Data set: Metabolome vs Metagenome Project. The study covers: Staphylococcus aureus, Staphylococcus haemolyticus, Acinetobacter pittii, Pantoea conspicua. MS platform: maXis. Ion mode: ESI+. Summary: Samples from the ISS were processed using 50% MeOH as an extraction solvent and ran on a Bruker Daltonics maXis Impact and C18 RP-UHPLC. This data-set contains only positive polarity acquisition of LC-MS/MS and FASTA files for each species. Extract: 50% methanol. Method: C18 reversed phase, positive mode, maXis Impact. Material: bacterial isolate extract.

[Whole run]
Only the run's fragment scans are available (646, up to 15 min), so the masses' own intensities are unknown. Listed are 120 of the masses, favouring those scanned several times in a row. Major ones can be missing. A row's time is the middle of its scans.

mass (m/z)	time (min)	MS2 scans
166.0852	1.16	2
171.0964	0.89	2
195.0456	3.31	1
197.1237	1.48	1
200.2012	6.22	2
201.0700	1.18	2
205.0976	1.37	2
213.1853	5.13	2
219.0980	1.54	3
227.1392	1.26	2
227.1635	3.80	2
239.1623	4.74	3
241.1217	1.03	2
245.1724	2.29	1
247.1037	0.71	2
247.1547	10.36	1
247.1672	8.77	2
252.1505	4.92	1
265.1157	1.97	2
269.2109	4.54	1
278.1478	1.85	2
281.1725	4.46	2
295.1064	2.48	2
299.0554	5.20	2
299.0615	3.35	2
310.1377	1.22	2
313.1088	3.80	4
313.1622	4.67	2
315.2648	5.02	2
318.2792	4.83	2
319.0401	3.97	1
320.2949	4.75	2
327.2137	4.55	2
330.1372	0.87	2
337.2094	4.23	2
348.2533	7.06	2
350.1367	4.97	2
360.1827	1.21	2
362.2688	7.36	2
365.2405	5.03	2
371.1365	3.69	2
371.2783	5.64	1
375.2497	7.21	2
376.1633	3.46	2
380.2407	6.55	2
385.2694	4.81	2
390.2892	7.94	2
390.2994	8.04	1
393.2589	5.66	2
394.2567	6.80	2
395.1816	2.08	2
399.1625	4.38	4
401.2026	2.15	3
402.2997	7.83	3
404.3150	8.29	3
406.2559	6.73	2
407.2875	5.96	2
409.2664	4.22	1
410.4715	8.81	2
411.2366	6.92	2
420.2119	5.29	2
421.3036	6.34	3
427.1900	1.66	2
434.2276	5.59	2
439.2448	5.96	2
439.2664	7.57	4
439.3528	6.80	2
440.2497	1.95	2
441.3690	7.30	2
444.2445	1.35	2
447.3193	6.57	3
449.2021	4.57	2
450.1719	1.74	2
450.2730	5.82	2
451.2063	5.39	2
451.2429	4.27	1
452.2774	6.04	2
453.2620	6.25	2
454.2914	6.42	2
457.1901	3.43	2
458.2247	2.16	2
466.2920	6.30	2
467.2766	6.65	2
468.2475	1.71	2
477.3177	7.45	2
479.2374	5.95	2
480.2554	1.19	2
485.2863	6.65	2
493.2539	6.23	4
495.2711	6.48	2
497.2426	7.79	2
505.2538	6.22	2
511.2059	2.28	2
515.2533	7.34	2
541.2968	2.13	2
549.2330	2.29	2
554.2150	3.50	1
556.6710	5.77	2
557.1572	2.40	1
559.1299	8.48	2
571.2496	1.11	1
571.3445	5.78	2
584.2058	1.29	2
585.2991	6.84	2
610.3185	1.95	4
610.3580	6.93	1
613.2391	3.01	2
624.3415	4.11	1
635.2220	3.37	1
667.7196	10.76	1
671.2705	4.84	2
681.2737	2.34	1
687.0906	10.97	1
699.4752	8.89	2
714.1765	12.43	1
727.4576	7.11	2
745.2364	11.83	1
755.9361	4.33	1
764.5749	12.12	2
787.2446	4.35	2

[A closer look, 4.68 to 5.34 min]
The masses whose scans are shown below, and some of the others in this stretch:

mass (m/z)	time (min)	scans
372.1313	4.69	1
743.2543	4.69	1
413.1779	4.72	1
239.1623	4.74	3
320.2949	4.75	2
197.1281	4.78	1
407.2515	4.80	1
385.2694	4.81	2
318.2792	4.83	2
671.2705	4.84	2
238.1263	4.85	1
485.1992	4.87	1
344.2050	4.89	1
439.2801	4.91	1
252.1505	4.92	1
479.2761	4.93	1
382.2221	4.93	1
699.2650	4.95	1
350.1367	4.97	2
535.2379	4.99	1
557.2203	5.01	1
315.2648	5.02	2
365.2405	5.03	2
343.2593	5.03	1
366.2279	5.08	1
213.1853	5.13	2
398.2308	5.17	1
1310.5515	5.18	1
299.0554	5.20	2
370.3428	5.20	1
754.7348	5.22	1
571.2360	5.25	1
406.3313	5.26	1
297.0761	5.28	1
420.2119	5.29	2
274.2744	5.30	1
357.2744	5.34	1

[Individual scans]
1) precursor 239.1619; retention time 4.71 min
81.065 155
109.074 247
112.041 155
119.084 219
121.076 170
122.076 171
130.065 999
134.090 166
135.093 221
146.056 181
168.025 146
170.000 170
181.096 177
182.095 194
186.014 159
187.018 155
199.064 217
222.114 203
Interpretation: No confident match or formula.

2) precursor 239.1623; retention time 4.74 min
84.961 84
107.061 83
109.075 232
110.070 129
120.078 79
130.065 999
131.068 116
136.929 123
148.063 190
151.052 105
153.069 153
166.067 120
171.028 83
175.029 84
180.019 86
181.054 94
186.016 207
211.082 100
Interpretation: No annotation.

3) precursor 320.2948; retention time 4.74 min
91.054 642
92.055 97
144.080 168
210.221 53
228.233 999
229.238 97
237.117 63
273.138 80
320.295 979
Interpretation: The ion is C21H38NO+. A better scan would help confirm this.

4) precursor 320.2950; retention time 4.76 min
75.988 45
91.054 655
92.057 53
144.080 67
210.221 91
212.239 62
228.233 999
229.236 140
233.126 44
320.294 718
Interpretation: The ion is C21H38NO+. A better scan would help confirm this.

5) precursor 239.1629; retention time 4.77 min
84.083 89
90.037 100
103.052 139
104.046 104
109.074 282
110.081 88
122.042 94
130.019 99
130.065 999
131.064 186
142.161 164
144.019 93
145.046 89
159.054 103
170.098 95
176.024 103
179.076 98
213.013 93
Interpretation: Unknown.

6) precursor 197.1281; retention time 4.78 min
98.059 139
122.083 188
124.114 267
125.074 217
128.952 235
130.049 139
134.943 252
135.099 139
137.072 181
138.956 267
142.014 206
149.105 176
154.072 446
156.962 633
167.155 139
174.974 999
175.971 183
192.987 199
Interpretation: Best ion formula, uncertain: C10H17N2O2+. Some main peaks are unassigned, so the spectrum may be mixed.

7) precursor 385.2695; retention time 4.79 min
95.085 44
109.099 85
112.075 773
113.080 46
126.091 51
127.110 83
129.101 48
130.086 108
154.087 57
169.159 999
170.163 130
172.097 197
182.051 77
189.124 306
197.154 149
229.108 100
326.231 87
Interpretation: Peaks explained: 189.124 C8H17N2O3+, 172.097 C8H14NO3+, 169.159 C11H21O+, 112.075 C6H10NO+. Best ion formula, uncertain: C20H37N2O5+.

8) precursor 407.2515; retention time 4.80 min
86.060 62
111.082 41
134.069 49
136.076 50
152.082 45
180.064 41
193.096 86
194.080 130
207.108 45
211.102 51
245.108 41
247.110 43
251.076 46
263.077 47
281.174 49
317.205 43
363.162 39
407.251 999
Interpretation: Small ions: 136.076 C8H10NO+, 86.060 C4H8NO+. Commonly read as 136.076 (tyrosine immonium), though other structures fit.

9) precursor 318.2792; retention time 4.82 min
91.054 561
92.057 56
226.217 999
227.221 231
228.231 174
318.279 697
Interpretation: Candidate ion formulas, none certain: C21H36NO+ 0.80. If right, neutral C21H35NO, [M+H]+. Under C21H36NO+: fragments: 228.231 C14H30NO+, 226.217 C14H28NO+, 91.054 C7H7+.

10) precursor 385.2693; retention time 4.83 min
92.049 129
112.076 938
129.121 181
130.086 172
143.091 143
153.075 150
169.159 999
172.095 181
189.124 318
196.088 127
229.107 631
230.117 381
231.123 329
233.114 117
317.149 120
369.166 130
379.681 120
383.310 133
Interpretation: Small ions: 92.049 C6H6N+. Candidate ion formulas, none certain: C20H37N2O5+ 0.40.

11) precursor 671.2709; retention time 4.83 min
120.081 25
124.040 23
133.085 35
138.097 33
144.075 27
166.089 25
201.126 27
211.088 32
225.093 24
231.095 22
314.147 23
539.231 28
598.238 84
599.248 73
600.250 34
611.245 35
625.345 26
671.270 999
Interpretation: Precursor loses C5H8O4 to 539.231. Small ions: 124.040 C6H6NO2+, 120.081 C8H10N+. Commonly read as 120.081 (phenylalanine immonium), though other structures fit.

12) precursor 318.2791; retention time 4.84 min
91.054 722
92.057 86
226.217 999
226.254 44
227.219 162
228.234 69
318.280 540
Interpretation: Candidate ion formulas, none certain: C21H36NO+ 0.71. If right, neutral C21H35NO, [M+H]+. Under C21H36NO+: fragment formulas: 226.254 C15H32N+, 226.217 C14H28NO+, 91.054 C7H7+.

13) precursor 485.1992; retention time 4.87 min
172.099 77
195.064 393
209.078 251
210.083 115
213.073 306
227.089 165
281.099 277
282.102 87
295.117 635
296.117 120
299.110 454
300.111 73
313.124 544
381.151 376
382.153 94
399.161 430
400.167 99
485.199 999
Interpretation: Ion C21H34NaO11+, likely [M+Na]+ of C21H34O11; structure open. Class: Carboxylic acids and derivatives.
Structure candidates for C21H34O11 [M+Na]+, most likely first:
- 20% COC(=O)CC(C)OC(=O)CC(C)OC(=O)CC(C)OC(=O)CC(C)OC(=O)CC(C)O (in silico)
- 80% not listed

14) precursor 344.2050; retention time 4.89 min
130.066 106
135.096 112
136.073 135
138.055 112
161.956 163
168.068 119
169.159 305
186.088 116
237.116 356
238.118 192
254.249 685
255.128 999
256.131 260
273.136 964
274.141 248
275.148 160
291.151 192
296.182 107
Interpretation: Small ions: 169.159 C11H21O+, 138.055 C7H8NO2+.

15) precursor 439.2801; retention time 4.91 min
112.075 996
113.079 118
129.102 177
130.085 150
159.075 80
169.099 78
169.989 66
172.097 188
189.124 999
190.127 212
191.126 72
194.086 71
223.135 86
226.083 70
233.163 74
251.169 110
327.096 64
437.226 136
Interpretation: Assigned product ions: 189.124 C8H17N2O3+, 172.097 C8H14NO3+, 129.102 C6H13N2O+, 112.075 C6H10NO+. Best ion formula, uncertain: C23H39N2O6+.

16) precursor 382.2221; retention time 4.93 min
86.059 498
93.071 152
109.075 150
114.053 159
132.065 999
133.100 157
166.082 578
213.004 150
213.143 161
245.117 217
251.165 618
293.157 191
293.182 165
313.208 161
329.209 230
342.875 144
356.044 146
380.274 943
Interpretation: Fragment formulas: 251.165 C15H23O3+, 132.065 C5H10NO3+, 86.059 C4H8NO+. The ion is C20H32NO6+. Some main peaks are unassigned, so the spectrum may be mixed.

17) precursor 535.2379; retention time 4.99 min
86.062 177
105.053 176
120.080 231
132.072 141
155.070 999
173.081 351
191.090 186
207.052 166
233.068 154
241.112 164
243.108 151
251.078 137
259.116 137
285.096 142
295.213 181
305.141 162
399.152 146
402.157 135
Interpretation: Small ions: 155.070 C8H11O3+.

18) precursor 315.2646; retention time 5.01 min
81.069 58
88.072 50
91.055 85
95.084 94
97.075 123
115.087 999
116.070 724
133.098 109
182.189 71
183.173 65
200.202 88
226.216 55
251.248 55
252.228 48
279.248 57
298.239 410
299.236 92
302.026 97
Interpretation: Peaks explained: 182.189 C12H24N+, 116.070 C5H10NO2+, 115.087 C5H11N2O+, 97.075 C5H9N2+, 95.084 C7H11+, 91.055 C7H7+. Likely Ornithine-C12:0, CCCCCCCCCCCC(=O)NC(CCCN)C(=O)O or a close isomer (C17H34N2O3, [M+H]+). Class: Carboxylic acids and derivatives.
Structure candidates for C17H34N2O3 [M+H]+, most likely first:
- 43% Ornithine-C12:0, CCCCCCCCCCCC(=O)NC(CCCN)C(=O)O
- 57% not listed

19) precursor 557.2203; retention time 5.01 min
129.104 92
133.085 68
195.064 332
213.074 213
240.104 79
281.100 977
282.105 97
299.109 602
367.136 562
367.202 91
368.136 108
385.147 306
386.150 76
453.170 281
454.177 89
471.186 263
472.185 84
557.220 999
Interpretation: Fragment formulas: 453.170 C20H30NaO10+, 367.136 C16H24NaO8+, 299.109 C12H20NaO7+, 281.100 C12H18NaO6+, 213.074 C8H14NaO5+, 195.064 C10H11O4+. [M+Na]+ of C24H38O13, probably CC(O)CC(=O)OC(C)CC(=O)OC(C)CC(=O)OC(C)CC(=O)OC(C)CC(=O)OC(C)CC(=O)O. Class: Carboxylic acids and derivatives.
Structure candidates for C24H38O13 [M+Na]+, most likely first:
- 76% CC(O)CC(=O)OC(C)CC(=O)OC(C)CC(=O)OC(C)CC(=O)OC(C)CC(=O)OC(C)CC(=O)O
- 24% not listed

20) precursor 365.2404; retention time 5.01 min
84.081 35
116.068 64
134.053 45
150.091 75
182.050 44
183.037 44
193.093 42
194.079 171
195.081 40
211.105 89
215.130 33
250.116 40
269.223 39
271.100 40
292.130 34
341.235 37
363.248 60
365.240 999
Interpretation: The ion is C18H34N2NaO4+. Another ion of the same compound would help confirm this.

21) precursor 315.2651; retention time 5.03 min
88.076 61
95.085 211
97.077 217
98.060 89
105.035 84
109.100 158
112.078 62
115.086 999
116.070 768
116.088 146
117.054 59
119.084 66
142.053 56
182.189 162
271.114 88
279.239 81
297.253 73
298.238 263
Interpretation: Precursor loses NH3 to 298.238. Assigned product ions: 298.238 C17H32NO3+, 182.189 C12H24N+, 116.070 C5H10NO2+, 115.086 C5H11N2O+, 97.077 C5H9N2+, 95.085 C7H11+. [M+H]+ of C17H34N2O3; a weak lead is Ornithine-C12:0, CCCCCCCCCCCC(=O)NC(CCCN)C(=O)O or something close to it. Class: Carboxylic acids and derivatives.

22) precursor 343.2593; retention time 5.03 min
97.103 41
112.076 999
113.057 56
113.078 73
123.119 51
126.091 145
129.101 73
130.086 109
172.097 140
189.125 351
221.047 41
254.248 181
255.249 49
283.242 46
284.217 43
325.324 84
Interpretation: Ion C18H35N2O4+, likely [M+H]+ of C18H34N2O4; structure open.

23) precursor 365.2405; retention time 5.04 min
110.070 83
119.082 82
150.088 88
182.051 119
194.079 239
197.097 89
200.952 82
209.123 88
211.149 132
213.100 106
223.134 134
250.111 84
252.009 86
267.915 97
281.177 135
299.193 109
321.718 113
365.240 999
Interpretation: Appears at about the same time as scan 22, and together they fit one molecule, C18H34N2O4, as [M+H]+ there and [M+Na]+ here. So this ion is probably C18H34N2NaO4+.

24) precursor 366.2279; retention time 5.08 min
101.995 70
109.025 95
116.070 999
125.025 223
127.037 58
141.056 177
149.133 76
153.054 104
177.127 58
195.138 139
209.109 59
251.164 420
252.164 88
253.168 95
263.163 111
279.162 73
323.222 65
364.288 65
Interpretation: Assigned ions: 251.164 C15H23O3+, 116.070 C5H10NO2+. Best ion formula, uncertain: C20H32NO5+.

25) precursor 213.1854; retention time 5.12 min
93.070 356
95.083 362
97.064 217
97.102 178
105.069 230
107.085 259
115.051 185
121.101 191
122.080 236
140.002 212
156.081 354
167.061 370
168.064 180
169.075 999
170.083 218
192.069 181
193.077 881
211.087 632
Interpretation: Ion C13H25O2+, likely [M+H]+ of C13H24O2; structure open. Some main peaks are unassigned, so the spectrum may be mixed.

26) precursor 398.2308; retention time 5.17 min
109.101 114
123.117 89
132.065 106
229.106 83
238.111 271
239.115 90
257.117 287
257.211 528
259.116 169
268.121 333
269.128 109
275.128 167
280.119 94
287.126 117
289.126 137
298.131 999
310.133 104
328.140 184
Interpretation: Assigned product ions: 287.126 C10H24O7P+, 257.211 C15H29O3+. lysophosphatidylethanolamine; LPE 12:0; C17H36NO7P; [M+H]+. Branching and the place of the chain on the backbone are not determined.

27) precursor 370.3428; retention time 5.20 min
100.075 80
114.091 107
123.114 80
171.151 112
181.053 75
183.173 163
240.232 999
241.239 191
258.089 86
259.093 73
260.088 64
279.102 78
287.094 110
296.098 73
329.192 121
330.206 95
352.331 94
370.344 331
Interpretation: Fragment formulas: 352.331 C21H42N3O+, 240.232 C15H30NO+, 114.091 C6H12NO+. Best ion formula, uncertain: C21H44N3O2+.

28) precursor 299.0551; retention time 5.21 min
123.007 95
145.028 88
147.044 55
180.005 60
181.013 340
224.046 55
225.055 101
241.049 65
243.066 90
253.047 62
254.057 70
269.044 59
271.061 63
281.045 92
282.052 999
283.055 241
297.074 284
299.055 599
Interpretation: Assigned ions: 225.055 C14H9O3+, 181.013 C8H5O5+. Ion C16H11O6+, likely [M+H]+ of C16H10O6; structure open.
Structure candidates for C16H10O6 [M+H]+, most likely first:
- 36% Irisone B, O=c1c(-c2ccccc2O)coc2cc3c(c(O)c12)OCO3
- 64% not listed

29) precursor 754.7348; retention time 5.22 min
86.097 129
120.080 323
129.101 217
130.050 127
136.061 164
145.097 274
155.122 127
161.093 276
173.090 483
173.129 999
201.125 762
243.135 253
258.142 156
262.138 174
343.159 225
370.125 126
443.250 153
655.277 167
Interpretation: Small ions: 145.097 C6H13N2O2+, 130.050 C5H8NO3+, 120.080 C8H10N+, 86.097 C5H12N+. Commonly read as 120.080 (phenylalanine immonium), though other structures fit.

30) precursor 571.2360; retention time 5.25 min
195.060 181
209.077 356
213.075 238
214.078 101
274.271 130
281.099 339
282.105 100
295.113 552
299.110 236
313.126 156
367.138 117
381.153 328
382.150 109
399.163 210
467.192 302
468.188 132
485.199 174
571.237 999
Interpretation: Ion C25H40NaO13+, likely [M+Na]+ of C25H40O13; structure open. Class: Carboxylic acids and derivatives. A better scan would help confirm this.
Structure candidates for C25H40O13 [M+Na]+, most likely first:
- 8% COC(=O)CC(C)OC(=O)CC(C)OC(=O)CC(C)OC(=O)CC(C)OC(=O)CC(C)OC(=O)CC(C)O (in silico)
- 4% CCC(O)C(=O)OC(CC)C(=O)OC(CC)C(=O)OC(CC)C(=O)OC(CC)C(=O)OC(CC)C(=O)OC
- 88% not listed

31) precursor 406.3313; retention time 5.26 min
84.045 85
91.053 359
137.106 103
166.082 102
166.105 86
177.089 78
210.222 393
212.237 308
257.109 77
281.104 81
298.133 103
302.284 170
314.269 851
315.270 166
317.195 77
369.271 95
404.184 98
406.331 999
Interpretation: The ion is C25H44NO3+.

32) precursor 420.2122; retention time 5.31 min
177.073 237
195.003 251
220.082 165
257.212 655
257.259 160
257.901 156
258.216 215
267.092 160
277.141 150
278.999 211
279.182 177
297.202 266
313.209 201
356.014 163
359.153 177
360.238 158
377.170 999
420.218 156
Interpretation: Fragment formulas: 377.170 C15H31NaO7P+, 297.202 C15H30NaO4+, 257.212 C15H29O3+, 195.003 C3H9NaO6P+. Likely the lipid LPE 12:0 (C17H36NO7P, [M+Na]+).

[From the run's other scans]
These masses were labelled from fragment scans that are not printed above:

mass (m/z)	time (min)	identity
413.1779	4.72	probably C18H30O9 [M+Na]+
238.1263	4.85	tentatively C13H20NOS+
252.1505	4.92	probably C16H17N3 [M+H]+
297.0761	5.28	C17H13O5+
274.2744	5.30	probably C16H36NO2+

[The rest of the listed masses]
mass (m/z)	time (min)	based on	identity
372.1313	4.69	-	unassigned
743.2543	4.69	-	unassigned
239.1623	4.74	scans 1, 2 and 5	unassigned
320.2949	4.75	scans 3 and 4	probably C21H38NO+
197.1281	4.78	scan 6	tentatively C10H17N2O2+ (the spectrum may be mixed)
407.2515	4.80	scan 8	unassigned
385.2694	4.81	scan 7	tentatively C20H37N2O5+
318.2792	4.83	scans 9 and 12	unassigned
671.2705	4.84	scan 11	unassigned
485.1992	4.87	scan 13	probably C21H34O11 [M+Na]+
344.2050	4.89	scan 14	unassigned
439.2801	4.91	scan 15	tentatively C23H39N2O6+
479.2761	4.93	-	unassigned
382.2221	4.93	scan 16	probably C20H32NO6+ (the spectrum may be mixed)
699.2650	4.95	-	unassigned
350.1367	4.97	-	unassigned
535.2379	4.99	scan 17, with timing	probably [M+H]+ of the molecule that gives 557.2203 (C24H38O13), usually a lab contaminant
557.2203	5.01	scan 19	likely CC(O)CC(=O)OC(C)CC(=O)OC(C)CC(=O)OC(C)CC(=O)OC(C)CC(=O)OC(C)CC(=O)O, C24H38O13 [M+Na]+, usually a lab contaminant
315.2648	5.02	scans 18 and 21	likely Ornithine-C12:0 or an isomer, C17H34N2O3 [M+H]+
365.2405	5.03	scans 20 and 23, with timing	probably [M+Na]+ of the molecule that gives 343.2593 (C18H34N2O4)
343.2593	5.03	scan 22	probably C18H34N2O4 [M+H]+
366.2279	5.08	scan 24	tentatively C20H32NO5+
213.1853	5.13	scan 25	probably C13H24O2 [M+H]+ (the spectrum may be mixed)
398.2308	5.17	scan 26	LPE 12:0, C17H36NO7P [M+H]+
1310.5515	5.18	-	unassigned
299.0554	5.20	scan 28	probably C16H10O6 [M+H]+
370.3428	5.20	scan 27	tentatively C21H44N3O2+
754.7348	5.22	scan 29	unassigned
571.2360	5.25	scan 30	probably C25H40O13 [M+Na]+
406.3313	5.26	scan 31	C25H44NO3+
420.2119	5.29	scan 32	likely LPE 12:0, C17H36NO7P [M+Na]+, often an added standard
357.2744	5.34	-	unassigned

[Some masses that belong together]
- At 5.01 min, 2 masses probably come from one molecule, likely CC(O)CC(=O)OC(C)CC(=O)OC(C)CC(=O)OC(C)CC(=O)OC(C)CC(=O)OC(C)CC(=O)O (C24H38O13), usually a lab contaminant: 557.2203 [M+Na]+ and 535.2379 [M+H]+.
- At 5.03 min, 2 masses probably come from one molecule, C18H34N2O4: 343.2593 [M+H]+ and 365.2405 [M+Na]+.